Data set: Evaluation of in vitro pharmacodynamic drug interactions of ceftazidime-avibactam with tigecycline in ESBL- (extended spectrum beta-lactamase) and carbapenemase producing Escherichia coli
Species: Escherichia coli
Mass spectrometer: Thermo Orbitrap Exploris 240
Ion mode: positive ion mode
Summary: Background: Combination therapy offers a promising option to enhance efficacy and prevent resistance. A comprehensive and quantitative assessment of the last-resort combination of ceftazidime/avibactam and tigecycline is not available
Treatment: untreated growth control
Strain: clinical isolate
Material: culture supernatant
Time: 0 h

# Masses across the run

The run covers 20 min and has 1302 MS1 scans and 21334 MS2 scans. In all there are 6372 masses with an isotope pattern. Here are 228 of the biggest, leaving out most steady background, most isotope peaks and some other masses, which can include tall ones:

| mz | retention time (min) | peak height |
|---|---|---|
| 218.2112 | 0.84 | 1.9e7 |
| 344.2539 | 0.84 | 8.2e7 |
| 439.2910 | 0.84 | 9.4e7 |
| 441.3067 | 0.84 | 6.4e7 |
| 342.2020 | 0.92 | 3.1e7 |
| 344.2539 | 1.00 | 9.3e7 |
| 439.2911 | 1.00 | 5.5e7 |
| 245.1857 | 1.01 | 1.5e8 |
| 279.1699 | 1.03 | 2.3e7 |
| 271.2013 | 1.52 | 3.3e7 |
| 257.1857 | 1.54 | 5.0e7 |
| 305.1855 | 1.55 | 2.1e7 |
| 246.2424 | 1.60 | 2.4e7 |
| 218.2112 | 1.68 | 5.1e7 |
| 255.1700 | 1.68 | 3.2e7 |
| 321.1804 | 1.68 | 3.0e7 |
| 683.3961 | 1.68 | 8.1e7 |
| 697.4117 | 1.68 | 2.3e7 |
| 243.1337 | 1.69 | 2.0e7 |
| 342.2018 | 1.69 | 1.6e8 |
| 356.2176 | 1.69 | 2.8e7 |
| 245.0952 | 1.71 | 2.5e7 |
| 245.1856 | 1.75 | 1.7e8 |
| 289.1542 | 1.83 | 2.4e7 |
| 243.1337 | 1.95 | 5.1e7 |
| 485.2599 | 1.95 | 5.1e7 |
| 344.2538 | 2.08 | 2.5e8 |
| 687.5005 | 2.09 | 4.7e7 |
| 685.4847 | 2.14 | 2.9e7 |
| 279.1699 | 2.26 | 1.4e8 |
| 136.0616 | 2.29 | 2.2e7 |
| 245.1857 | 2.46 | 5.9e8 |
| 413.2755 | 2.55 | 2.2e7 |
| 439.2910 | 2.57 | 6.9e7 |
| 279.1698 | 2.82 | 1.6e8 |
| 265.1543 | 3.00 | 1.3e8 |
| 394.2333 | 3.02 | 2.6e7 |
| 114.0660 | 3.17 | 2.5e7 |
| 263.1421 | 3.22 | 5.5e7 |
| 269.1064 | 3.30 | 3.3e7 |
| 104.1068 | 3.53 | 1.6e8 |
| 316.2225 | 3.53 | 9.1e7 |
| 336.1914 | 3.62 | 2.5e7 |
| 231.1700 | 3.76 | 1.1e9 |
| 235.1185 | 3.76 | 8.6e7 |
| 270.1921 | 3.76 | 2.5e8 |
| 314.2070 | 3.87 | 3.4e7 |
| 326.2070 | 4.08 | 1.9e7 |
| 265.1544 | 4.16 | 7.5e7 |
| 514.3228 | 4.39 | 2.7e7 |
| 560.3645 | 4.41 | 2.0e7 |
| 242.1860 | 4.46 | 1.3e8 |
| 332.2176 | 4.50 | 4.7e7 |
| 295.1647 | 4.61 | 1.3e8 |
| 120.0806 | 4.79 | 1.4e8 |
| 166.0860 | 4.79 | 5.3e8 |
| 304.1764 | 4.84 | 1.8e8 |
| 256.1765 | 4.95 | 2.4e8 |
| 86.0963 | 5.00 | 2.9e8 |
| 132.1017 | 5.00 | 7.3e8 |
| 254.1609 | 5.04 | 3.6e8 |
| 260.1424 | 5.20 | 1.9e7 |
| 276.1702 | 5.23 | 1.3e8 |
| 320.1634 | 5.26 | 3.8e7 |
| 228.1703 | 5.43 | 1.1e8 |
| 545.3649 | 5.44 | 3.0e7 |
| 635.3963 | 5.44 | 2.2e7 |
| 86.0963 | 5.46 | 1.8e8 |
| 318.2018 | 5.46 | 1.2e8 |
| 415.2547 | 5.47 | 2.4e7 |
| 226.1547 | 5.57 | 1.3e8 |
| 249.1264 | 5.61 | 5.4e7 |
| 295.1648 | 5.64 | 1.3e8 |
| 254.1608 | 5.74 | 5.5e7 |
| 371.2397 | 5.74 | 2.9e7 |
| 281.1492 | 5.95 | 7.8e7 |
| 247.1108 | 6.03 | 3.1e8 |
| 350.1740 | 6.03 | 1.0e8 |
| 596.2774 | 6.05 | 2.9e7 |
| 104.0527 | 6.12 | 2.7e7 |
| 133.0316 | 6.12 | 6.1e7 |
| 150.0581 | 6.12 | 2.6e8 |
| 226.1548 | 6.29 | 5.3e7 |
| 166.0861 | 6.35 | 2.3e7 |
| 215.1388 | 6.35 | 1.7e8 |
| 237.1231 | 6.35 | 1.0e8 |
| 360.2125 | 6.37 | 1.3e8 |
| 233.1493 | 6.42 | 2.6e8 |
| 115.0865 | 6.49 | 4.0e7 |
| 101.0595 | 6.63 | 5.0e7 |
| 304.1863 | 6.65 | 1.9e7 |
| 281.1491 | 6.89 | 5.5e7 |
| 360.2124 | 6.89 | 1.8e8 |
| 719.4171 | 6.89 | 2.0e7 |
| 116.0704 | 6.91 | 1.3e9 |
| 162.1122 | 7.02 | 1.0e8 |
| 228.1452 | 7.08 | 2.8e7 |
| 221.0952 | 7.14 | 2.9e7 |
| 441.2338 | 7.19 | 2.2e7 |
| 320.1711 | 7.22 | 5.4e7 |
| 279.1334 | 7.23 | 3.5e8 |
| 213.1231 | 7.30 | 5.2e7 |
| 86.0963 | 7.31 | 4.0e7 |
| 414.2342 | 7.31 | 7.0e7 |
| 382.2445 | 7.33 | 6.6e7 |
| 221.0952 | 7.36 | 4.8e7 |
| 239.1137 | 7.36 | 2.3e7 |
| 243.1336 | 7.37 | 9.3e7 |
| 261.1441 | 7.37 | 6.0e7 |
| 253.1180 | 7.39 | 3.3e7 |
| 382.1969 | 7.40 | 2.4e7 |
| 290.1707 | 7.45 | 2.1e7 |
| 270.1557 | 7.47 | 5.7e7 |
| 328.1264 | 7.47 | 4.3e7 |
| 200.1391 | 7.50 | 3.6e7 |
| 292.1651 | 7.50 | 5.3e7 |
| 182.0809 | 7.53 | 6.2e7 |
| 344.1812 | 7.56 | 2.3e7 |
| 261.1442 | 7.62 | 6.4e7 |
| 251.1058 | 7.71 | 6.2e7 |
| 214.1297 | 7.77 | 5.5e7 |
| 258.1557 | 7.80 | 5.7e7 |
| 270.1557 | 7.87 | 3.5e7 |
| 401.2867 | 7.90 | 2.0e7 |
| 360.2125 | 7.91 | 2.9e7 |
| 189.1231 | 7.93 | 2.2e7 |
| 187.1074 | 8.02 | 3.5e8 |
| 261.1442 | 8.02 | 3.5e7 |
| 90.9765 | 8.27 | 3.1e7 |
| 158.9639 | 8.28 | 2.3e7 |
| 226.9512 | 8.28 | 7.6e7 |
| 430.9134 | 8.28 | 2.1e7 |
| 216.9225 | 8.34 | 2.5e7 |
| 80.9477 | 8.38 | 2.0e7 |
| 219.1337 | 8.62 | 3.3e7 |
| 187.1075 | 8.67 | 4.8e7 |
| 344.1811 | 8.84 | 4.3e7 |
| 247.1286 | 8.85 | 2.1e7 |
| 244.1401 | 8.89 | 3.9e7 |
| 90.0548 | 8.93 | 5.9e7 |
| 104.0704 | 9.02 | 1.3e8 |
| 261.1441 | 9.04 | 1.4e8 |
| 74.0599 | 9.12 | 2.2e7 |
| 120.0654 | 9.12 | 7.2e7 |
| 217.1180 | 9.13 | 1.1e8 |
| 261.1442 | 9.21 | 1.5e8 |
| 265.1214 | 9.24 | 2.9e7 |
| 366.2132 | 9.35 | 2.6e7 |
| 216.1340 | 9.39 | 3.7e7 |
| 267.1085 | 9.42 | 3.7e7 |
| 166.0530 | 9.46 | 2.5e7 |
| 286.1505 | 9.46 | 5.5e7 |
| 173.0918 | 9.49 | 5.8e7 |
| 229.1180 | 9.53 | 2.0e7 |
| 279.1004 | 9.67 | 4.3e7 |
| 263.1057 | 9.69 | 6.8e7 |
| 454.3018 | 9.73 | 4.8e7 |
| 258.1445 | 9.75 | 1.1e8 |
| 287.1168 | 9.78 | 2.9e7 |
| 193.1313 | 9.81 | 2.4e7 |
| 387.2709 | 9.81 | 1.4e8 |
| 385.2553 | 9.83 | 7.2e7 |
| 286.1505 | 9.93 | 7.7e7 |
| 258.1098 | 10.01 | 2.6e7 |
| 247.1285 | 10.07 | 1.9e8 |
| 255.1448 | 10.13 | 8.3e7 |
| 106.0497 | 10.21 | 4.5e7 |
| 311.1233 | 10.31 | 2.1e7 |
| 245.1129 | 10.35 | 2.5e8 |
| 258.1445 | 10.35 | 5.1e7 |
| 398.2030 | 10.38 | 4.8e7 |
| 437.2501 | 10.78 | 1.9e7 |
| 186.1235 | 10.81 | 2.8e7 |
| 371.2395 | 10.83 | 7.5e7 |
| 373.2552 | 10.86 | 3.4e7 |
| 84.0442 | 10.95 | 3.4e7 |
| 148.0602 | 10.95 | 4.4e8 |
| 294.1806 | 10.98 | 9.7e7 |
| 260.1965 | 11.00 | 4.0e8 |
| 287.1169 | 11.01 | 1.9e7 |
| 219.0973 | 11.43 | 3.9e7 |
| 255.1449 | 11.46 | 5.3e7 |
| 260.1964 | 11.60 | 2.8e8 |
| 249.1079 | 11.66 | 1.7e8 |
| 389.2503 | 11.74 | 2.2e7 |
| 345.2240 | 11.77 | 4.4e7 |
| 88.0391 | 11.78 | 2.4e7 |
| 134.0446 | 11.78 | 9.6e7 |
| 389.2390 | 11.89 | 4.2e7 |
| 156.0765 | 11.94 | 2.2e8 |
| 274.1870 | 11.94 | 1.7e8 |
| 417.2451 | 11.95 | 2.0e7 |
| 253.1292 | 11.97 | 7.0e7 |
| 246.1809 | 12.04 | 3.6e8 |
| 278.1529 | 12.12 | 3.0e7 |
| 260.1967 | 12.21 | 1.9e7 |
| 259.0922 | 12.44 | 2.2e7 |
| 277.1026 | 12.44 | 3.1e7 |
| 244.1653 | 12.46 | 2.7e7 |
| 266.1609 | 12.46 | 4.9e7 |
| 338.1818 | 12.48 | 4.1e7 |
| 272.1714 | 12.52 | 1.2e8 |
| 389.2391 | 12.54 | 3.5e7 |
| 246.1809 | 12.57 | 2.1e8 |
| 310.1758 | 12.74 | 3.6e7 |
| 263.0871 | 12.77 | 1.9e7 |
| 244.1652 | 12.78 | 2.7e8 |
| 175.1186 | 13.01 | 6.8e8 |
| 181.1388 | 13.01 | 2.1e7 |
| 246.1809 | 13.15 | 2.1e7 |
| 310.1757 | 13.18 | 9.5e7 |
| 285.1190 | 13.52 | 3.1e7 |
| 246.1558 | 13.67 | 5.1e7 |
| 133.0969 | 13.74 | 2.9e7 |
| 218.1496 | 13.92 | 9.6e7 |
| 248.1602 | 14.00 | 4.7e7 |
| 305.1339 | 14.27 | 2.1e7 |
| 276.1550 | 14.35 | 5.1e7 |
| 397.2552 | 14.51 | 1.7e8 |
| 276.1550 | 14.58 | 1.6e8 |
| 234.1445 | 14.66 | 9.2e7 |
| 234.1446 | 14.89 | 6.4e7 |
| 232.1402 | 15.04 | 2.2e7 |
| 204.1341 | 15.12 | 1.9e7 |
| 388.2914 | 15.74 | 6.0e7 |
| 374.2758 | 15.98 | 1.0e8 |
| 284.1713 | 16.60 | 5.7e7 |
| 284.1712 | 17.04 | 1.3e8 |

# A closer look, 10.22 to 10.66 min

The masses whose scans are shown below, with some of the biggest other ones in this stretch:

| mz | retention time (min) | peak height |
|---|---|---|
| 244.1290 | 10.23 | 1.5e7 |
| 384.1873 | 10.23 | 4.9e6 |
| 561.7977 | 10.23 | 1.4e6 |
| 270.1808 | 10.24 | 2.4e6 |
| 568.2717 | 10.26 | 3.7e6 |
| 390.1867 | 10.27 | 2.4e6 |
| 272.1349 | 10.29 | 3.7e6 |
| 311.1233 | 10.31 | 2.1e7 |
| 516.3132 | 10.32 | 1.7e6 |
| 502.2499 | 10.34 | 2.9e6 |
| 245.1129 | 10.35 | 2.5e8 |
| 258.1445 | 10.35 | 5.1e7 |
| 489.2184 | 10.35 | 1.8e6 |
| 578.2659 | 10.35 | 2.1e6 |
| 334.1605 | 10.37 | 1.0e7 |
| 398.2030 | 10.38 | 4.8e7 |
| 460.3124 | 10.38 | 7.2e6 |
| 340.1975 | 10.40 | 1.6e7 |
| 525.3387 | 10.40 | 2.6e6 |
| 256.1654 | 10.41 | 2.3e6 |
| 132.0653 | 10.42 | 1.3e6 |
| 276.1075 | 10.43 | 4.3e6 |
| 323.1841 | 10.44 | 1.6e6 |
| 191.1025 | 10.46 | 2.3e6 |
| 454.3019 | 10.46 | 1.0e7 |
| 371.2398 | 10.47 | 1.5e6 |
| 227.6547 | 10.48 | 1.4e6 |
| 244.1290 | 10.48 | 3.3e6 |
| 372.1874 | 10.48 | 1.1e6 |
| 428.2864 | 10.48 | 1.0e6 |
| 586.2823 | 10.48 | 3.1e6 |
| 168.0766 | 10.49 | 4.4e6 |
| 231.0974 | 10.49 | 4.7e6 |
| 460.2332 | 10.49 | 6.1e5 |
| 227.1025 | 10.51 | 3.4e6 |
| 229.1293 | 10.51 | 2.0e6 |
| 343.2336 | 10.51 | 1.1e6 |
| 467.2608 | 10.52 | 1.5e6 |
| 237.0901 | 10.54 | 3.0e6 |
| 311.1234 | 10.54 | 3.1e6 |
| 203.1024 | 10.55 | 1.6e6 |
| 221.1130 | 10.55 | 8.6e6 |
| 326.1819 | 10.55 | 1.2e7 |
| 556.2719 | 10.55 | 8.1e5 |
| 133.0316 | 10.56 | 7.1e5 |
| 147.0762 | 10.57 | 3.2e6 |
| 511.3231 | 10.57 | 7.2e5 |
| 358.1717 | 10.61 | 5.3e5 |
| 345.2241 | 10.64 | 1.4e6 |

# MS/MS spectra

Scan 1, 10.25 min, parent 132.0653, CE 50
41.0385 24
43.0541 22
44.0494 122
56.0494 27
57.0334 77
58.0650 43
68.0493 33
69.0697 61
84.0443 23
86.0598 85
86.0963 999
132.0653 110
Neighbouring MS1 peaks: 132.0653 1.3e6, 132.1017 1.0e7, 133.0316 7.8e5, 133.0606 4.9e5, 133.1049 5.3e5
Ion formula C5H10NO3+; adduct and structure open. Some main peaks are unassigned, so the spectrum may be mixed. The spectrum may be mixed.

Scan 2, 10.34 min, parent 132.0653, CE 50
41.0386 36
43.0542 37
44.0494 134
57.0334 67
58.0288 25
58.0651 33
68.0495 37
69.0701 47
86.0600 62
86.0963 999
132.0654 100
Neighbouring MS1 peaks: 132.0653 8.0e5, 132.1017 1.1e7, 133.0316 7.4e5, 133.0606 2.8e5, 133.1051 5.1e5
Ion formula C5H10NO3+; adduct and structure open. Some main peaks are unassigned, so the spectrum may be mixed. The spectrum may be mixed.

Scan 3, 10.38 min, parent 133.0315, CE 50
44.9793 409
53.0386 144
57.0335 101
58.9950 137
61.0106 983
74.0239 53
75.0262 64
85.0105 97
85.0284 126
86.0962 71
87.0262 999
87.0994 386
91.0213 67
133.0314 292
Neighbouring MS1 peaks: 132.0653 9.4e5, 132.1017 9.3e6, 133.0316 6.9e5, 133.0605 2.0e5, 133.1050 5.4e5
Ion C5H9O2S+, likely [M+H]+ of C5H8O2S; structure open. The spectrum may be mixed.
Annotated peaks: 44.9793: CHS+ (C4H8O2 lost); 53.0386: C4H5+ (CH4O2S lost); 57.0335: C3H5O+ (C2H4OS lost); 58.9950: C2H3S+ (C3H6O2 lost); 61.0106: C2H5S+ (C3H4O2 lost); 75.0262: C3H7S+ (C2H2O2 lost); 85.0105: C4H5S+ (CH4O2 lost); 85.0284: C4H5O2+ (CH4S lost); 87.0262: C4H7S+ (CH2O2 lost); 91.0213: C3H7OS+ (C2H2O lost); 133.0314: C5H9O2S+ precursor
Ranked candidates for C5H8O2S [M+H]+: 3-methylsulfanyloxolan-2-one, CSC1CCOC1=O, p=0.19; none of these, p=0.81

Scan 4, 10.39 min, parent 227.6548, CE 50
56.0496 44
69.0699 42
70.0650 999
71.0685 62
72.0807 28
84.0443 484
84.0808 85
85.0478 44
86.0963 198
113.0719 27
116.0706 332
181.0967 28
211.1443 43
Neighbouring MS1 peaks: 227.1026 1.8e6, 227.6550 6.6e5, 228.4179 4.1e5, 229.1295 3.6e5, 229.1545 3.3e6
No formula scored well. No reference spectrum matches.

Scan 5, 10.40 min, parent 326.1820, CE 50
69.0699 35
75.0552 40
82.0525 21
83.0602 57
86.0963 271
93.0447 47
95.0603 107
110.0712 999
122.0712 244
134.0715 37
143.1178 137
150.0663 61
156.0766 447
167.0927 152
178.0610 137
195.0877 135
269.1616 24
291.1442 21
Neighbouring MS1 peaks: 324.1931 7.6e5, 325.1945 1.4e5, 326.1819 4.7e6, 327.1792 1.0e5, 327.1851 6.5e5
[M+H]+ of C14H23N5O4; a weak lead is CCC(C)C(NC(=O)CN)C(=O)NC(Cc1cnc[nH]1)C(=O)O or something close to it.
Annotated peaks: 75.0552: C2H7N2O+; 83.0602: C4H7N2+; 86.0963: C5H12N+; 93.0447: C5H5N2+; 95.0603: C5H7N2+; 110.0712: C5H8N3+; 122.0712: C6H8N3+; 143.1178: C7H15N2O+ (C7H9N3O3 lost); 150.0663: C7H8N3O+ (C7H16N2O3 lost); 156.0766: C6H10N3O2+ (C8H14N2O2 lost); 167.0927: C7H11N4O+ (C7H13NO3 lost); 178.0610: C8H8N3O2+ (C6H16N2O2 lost); 195.0877: C8H11N4O2+ (C6H13NO2 lost)
Ranked candidates for C14H23N5O4 [M+H]+: CCC(C)C(NC(=O)CN)C(=O)NC(Cc1cnc[nH]1)C(=O)O, p=0.38; CC(C)CC(NC(=O)CN)C(=O)NC(Cc1cnc[nH]1)C(=O)O, p=0.05; none of these, p=0.57

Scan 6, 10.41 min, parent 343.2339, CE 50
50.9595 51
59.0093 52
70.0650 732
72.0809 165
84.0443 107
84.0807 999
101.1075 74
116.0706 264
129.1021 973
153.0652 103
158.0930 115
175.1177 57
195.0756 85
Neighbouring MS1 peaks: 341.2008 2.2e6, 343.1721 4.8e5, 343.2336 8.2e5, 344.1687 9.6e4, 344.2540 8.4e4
[M+H]+ of C16H30N4O4; a weak lead is Lys-Val-Pro, CC(C)C(NC(=O)C(N)CCCCN)C(=O)N1CCCC1C(=O)O or something close to it.
Annotated peaks: 70.0650: C4H8N+; 72.0809: C4H10N+; 84.0443: C4H6NO+; 84.0807: C5H10N+; 101.1075: C5H13N2+; 116.0706: C5H10NO2+; 129.1021: C6H13N2O+; 153.0652: C7H9N2O2+ (C9H22N2O2 lost); 158.0930: C6H12N3O2+ (C10H19NO2 lost)
Ranked candidates for C16H30N4O4 [M+H]+: Lys-Val-Pro, CC(C)C(NC(=O)C(N)CCCCN)C(=O)N1CCCC1C(=O)O, p=0.38; Val-Lys-Pro, CC(C)C(N)C(=O)NC(CCCCN)C(=O)N1CCCC1C(=O)O, p=0.03; none of these, p=0.59

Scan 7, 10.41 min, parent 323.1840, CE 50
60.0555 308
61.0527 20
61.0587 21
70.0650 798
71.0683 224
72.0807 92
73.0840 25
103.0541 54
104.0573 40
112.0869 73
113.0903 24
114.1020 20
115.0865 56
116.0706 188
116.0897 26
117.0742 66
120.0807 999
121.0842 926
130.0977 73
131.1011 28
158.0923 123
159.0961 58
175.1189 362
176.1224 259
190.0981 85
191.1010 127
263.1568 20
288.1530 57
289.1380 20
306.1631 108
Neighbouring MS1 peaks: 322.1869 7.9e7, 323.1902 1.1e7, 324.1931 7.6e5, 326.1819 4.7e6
By mass alone: 158.0923 C6H12N3O2+, 130.0977 C5H12N3O+, 120.0807 C8H10N+, 116.0706 C5H10NO2+, 115.0865 C5H11N2O+, 112.0869 C5H10N3+, 103.0541 C8H7+, 72.0807 C4H10N+, 70.0650 C4H8N+. Often a marker: 120.0807 (phenylalanine immonium), 70.0650 (proline immonium); isomers are possible. No formula scored well. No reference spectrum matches. The spectrum may be mixed.

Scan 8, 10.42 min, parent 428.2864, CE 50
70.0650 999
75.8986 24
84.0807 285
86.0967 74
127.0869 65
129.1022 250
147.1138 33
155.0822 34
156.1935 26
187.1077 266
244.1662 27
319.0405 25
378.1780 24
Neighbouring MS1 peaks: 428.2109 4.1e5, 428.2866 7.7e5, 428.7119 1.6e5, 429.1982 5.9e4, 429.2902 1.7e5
Ion C20H38N5O5+, likely [M+H]+ of C20H37N5O5; structure open.
Annotated peaks: 70.0650: C4H8N+; 84.0807: C5H10N+; 86.0967: C5H12N+; 127.0869: C6H11N2O+; 129.1022: C6H13N2O+; 187.1077: C8H15N2O3+

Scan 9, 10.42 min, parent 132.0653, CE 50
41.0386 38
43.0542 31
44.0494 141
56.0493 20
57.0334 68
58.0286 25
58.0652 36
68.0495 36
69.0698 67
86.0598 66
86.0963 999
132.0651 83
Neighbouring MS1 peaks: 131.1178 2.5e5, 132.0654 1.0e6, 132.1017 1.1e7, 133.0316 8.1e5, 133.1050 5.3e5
Ion formula C5H10NO3+; adduct and structure open. Some main peaks are unassigned, so the spectrum may be mixed. The spectrum may be mixed.

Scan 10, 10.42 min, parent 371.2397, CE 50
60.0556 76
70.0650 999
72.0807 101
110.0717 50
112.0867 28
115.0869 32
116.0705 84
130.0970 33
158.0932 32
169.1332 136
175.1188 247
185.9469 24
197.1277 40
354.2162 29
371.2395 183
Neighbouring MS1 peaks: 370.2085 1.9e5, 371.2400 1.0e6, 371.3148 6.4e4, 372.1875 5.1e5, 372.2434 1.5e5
[M+H]+ of C16H30N6O4; a weak lead is prolylvalylarginine, CC(C)C(NC(=O)C1CCCN1)C(=O)NC(CCCN=C(N)N)C(=O)O or something close to it.
Annotated peaks: 70.0650: C4H8N+; 72.0807: C4H10N+; 110.0717: C5H8N3+; 116.0705: C5H10NO2+; 169.1332: C9H17N2O+; 175.1188: C6H15N4O2+ (C10H16N2O2 lost); 371.2395: C16H31N6O4+ precursor

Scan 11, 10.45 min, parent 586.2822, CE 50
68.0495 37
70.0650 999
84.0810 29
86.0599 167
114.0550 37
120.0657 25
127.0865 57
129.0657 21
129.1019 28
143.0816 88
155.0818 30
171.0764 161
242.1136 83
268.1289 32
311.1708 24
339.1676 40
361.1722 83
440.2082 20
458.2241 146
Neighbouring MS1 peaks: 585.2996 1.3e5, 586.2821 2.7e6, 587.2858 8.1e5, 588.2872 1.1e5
Ion C24H40N7O10+, likely [M+H]+ of C24H39N7O10; structure open.
Annotated peaks: 70.0650: C4H8N+; 86.0599: C4H8NO+; 127.0865: C6H11N2O+; 143.0816: C6H11N2O2+; 171.0764: C7H11N2O3+; 242.1136: C10H16N3O4+; 361.1722: C14H25N4O7+; 458.2241: C19H32N5O8+ (C5H8N2O2 lost)

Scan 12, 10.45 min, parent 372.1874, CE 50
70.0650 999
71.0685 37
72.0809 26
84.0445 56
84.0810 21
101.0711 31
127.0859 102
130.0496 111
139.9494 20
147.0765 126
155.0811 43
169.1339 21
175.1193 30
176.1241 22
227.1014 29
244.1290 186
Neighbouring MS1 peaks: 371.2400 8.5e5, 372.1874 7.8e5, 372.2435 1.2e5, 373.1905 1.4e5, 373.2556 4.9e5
Ion C15H26N5O6+, likely [M+H]+ of C15H25N5O6; structure open. Likely class: Polypeptides.
Annotated peaks: 70.0650: C4H8N+; 84.0445: C4H6NO+; 127.0859: C6H11N2O+; 130.0496: C5H8NO3+; 147.0765: C5H11N2O3+; 155.0811: C7H11N2O2+; 244.1290: C10H18N3O4+ (C5H8N2O2 lost)
Ranked candidates for C15H25N5O6 [M+H]+: CC(N)C(=O)NCC(=O)N1CCCC1C(=O)NC(CCC(N)=O)C(=O)O (in silico), p=0.20; none of these, p=0.80

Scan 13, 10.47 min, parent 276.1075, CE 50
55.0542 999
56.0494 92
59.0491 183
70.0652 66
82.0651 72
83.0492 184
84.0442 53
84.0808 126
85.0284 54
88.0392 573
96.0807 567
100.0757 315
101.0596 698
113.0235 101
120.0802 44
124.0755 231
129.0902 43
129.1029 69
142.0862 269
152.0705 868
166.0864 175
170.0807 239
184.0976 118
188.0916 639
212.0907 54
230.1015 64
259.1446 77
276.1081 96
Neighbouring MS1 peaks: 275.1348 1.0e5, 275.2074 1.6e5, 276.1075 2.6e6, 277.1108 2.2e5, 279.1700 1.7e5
Ion C11H18NO7+, likely [M+H]+ of C11H17NO7; structure open. Likely class: Carboxylic acids and derivatives.
Annotated peaks: 55.0542: C4H7+; 56.0494: C3H6N+; 59.0491: C3H7O+; 70.0652: C4H8N+; 82.0651: C5H8N+ (C6H10O7 lost); 83.0492: C5H7O+ (C6H11NO6 lost); 84.0442: C4H6NO+ (C7H12O6 lost); 84.0808: C5H10N+ (C6H8O7 lost); 85.0284: C4H5O2+ (C7H13NO5 lost); 88.0392: C3H6NO2+ (C8H12O5 lost); 96.0807: C6H10N+ (C5H8O7 lost); 100.0757: C5H10NO+ (C6H8O6 lost); 101.0596: C5H9O2+ (C6H9NO5 lost); 113.0235: C5H5O3+ (C6H13NO4 lost); 120.0802: C8H10N+ (C3H8O7 lost); 124.0755: C7H10NO+ (C4H8O6 lost); 129.0902: C7H13O2+ (C4H5NO5 lost); 142.0862: C7H12NO2+ (C4H6O5 lost); 152.0705: C8H10NO2+ (C3H8O5 lost); 166.0864: C9H12NO2+ (C2H6O5 lost); 170.0807: C8H12NO3+ (C3H6O4 lost); 184.0976: C9H14NO3+ (C2H4O4 lost); 188.0916: C8H14NO4+ (C3H4O3 lost); 212.0907: C10H14NO4+ (CH2O2 + H2O lost); 230.1015: C10H16NO5+ (CH2O2 lost); 276.1081: C11H18NO7+ precursor

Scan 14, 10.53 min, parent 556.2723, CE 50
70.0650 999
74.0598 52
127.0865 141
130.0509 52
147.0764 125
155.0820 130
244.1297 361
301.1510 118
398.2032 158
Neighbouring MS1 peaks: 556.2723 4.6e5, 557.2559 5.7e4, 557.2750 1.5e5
Ion C23H38N7O9+, likely [M+H]+ of C23H37N7O9; structure open.
Annotated peaks: 70.0650: C4H8N+; 74.0598: C3H8NO+; 127.0865: C6H11N2O+; 147.0764: C5H11N2O3+; 155.0820: C7H11N2O2+; 301.1510: C12H21N4O5+; 398.2032: C17H28N5O6+ (C6H10N2O3 lost)
Ranked candidates for C23H37N7O9 [M+H]+: CC(O)C(NC(=O)CN)C(=O)N1CCCC1C(=O)NCC(=O)N1CCCC1C(=O)NC(CCC(N)=O)C(=O)O, p=0.11; none of these, p=0.89

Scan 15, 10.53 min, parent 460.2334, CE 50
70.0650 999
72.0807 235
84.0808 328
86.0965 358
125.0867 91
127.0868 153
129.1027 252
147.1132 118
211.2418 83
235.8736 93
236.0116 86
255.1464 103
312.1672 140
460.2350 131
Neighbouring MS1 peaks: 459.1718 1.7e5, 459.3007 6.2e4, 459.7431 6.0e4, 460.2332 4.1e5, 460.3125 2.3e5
Best ion formula, uncertain: C18H34N7O5S+.
Annotated peaks: 70.0650: C4H8N+; 72.0807: C4H10N+; 84.0808: C5H10N+; 86.0965: C5H12N+; 127.0868: C6H11N2O+; 129.1027: C6H13N2O+; 147.1132: C6H15N2O2+; 236.0116: C9H6N3O3S+; 312.1672: C13H22N5O4+ (C5H12N2OS lost); 460.2350: C18H34N7O5S+ precursor
Ranked candidates for C18H33N7O5S [M+H]+: CSCCC(N)C(=O)NCC(=O)N1CCCC1C(=O)NC(CCCNC(=N)N)C(=O)O (in silico), p=0.15; none of these, p=0.85

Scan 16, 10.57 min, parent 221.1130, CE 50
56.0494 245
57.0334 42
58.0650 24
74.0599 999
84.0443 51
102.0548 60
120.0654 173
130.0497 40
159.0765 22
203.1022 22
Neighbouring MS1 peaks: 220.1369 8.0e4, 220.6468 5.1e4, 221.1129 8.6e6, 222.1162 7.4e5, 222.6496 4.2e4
[M+H]+ of C8H16N2O5; a weak lead is threonyl-threonine, CC(O)C(N)C(=O)NC(C(=O)O)C(C)O or something close to it.
Annotated peaks: 56.0494: C3H6N+ (C5H11NO5 lost); 57.0334: C3H5O+ (C5H12N2O4 lost); 74.0599: C3H8NO+ (C5H9NO4 lost); 84.0443: C4H6NO+ (C4H11NO4 lost); 102.0548: C4H8NO2+ (C4H9NO3 lost); 120.0654: C4H10NO3+ (C4H7NO2 lost); 130.0497: C5H8NO3+ (C3H9NO2 lost)

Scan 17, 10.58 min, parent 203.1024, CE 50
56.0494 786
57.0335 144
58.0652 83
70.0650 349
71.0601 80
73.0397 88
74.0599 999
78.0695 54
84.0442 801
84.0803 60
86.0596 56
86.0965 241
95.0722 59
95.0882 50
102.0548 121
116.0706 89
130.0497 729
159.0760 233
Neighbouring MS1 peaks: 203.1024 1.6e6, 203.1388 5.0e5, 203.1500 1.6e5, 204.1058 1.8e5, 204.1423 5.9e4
Elutes with scan 16, and together they fit one molecule, C8H16N2O5, as [M+H]+ there and [M+H-H2O]+ here. That would make the ion C8H15N2O4+.
Annotated peaks: 56.0494: C3H6N+ (C5H9NO4 lost); 57.0335: C3H5O+ (C5H10N2O3 lost); 58.0652: C3H8N+ (C5H7NO4 lost); 70.0650: C4H8N+ (C4H7NO4 lost); 71.0601: C3H7N2+ (C5H8O4 lost); 73.0397: C2H5N2O+ (C6H10O3 lost); 74.0599: C3H8NO+ (C5H7NO3 lost); 84.0442: C4H6NO+ (C4H9NO3 lost); 84.0803: C5H10N+ (C3H5NO4 lost); 86.0596: C4H8NO+ (C4H7NO3 lost); 86.0965: C5H12N+ (C3H3NO4 lost); 102.0548: C4H8NO2+ (C4H7NO2 lost); 116.0706: C5H10NO2+ (C3H5NO2 lost); 130.0497: C5H8NO3+ (C3H7NO lost); 159.0760: C6H11N2O3+ (C2H4O lost)

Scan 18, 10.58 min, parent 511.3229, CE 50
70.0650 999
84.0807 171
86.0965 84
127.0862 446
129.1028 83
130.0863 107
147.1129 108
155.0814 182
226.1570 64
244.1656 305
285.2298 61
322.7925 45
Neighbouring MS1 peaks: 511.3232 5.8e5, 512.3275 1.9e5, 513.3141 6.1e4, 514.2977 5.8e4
Ion C24H43N6O6+, likely [M+H]+ of C24H42N6O6; structure open.
Annotated peaks: 70.0650: C4H8N+; 84.0807: C5H10N+; 86.0965: C5H12N+; 127.0862: C6H11N2O+; 129.1028: C6H13N2O+; 130.0863: C6H12NO2+; 147.1129: C6H15N2O2+; 155.0814: C7H11N2O2+; 244.1656: C11H22N3O3+
Ranked candidates for C24H42N6O6 [M+H]+: CC(C)CC(NC(=O)C1CCCN1C(=O)CN)C(=O)N1CCCC1C(=O)NC(CCCCN)C(=O)O (in silico), p=0.13; CCC(C)C(NC(=O)C1CCCN1C(=O)CN)C(=O)N1CCCC1C(=O)NC(CCCCN)C(=O)O (in silico), p=0.05; none of these, p=0.82

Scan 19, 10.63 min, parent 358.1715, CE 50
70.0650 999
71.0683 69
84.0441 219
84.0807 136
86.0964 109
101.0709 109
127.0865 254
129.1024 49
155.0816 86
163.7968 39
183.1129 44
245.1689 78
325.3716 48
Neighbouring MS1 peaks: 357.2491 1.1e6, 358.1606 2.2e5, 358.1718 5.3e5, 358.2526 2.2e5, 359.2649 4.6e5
Ion C14H24N5O6+, likely [M+H]+ of C14H23N5O6; structure open.
Annotated peaks: 70.0650: C4H8N+; 84.0441: C4H6NO+; 84.0807: C5H10N+; 86.0964: C5H12N+; 101.0709: C4H9N2O+; 127.0865: C6H11N2O+; 129.1024: C6H13N2O+; 155.0816: C7H11N2O2+; 183.1129: C9H15N2O2+ (C5H9N3O4 lost)

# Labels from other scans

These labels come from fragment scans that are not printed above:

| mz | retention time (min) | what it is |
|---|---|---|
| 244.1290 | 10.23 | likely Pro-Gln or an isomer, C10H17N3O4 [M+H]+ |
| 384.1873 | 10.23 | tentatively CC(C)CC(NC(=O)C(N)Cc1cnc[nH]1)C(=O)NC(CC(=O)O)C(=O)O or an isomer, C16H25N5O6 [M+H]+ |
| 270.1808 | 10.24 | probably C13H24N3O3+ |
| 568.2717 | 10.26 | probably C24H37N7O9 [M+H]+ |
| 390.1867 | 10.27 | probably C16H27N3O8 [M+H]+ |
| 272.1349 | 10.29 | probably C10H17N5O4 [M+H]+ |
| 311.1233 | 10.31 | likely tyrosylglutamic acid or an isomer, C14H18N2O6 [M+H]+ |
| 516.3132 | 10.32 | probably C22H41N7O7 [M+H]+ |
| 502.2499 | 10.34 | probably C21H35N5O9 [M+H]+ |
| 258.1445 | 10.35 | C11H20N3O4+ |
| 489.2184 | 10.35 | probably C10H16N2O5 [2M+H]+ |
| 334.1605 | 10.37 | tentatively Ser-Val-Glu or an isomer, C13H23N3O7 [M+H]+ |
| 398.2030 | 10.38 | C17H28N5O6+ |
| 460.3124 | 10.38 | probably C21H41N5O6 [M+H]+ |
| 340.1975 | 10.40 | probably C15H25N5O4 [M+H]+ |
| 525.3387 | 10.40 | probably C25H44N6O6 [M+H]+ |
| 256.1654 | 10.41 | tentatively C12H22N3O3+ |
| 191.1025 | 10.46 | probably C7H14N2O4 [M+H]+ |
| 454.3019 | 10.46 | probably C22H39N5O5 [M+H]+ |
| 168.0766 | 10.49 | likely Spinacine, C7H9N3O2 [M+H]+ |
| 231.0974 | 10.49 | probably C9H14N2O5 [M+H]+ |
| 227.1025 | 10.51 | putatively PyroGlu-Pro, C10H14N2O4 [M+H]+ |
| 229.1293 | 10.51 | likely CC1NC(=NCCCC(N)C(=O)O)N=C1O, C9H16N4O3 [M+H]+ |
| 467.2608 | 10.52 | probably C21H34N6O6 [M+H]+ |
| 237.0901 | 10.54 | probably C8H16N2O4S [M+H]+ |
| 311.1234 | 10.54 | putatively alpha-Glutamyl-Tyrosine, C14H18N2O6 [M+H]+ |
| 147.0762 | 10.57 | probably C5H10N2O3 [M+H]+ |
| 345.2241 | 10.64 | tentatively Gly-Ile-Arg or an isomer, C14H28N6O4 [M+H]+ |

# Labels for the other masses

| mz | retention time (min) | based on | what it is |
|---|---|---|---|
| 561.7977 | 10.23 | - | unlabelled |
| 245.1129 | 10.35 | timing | probably [M+H]+ of the molecule that gives 489.2184 (C10H16N2O5) |
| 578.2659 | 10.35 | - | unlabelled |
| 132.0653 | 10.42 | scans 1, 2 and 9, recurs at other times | probably C5H10NO3+ (the spectrum may be mixed) (perhaps background, or a peak's tail) |
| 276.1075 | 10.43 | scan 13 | probably C11H17NO7 [M+H]+ |
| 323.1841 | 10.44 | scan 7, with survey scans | probably an isotope peak of 322.1869 |
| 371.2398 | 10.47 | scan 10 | tentatively prolylvalylarginine or an isomer, C16H30N6O4 [M+H]+ |
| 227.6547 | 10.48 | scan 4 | unlabelled |
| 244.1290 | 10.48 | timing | probably [M+NH4]+ of the molecule that gives 227.1025 (putatively PyroGlu-Pro) |
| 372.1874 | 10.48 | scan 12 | probably C15H25N5O6 [M+H]+ |
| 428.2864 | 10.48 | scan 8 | probably C20H37N5O5 [M+H]+ |
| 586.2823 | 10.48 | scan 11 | probably C24H39N7O10 [M+H]+ |
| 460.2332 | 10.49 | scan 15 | tentatively C18H34N7O5S+ |
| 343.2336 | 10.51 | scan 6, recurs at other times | tentatively Lys-Val-Pro or an isomer, C16H30N4O4 [M+H]+ (perhaps background, or a peak's tail) |
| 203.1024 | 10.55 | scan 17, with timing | probably [M+H-H2O]+ of the molecule that gives 221.1130 (tentatively threonyl-threonine or an isomer) |
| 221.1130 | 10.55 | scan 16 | tentatively threonyl-threonine or an isomer, C8H16N2O5 [M+H]+ |
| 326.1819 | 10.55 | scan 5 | tentatively CCC(C)C(NC(=O)CN)C(=O)NC(Cc1cnc[nH]1)C(=O)O or an isomer, C14H23N5O4 [M+H]+ |
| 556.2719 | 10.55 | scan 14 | probably C23H37N7O9 [M+H]+ |
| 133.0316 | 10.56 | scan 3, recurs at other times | probably C5H8O2S [M+H]+ (the spectrum may be mixed) (perhaps background, or a peak's tail) |
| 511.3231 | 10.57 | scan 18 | probably C24H42N6O6 [M+H]+ |
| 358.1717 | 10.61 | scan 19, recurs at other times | probably C14H23N5O6 [M+H]+ (perhaps background, or a peak's tail) |

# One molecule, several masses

- At 10.35 min, 2 masses probably come from one molecule, C10H16N2O5: 489.2184 [2M+H]+ and 245.1129 [M+H]+.
- At 10.51 min, 2 masses probably come from one molecule, putatively PyroGlu-Pro (C10H14N2O4): 227.1025 [M+H]+ and 244.1290 [M+NH4]+.
- At 10.55 min, 2 masses probably come from one molecule, tentatively threonyl-threonine or an isomer (C8H16N2O5): 221.1130 [M+H]+ and 203.1024 [M+H-H2O]+.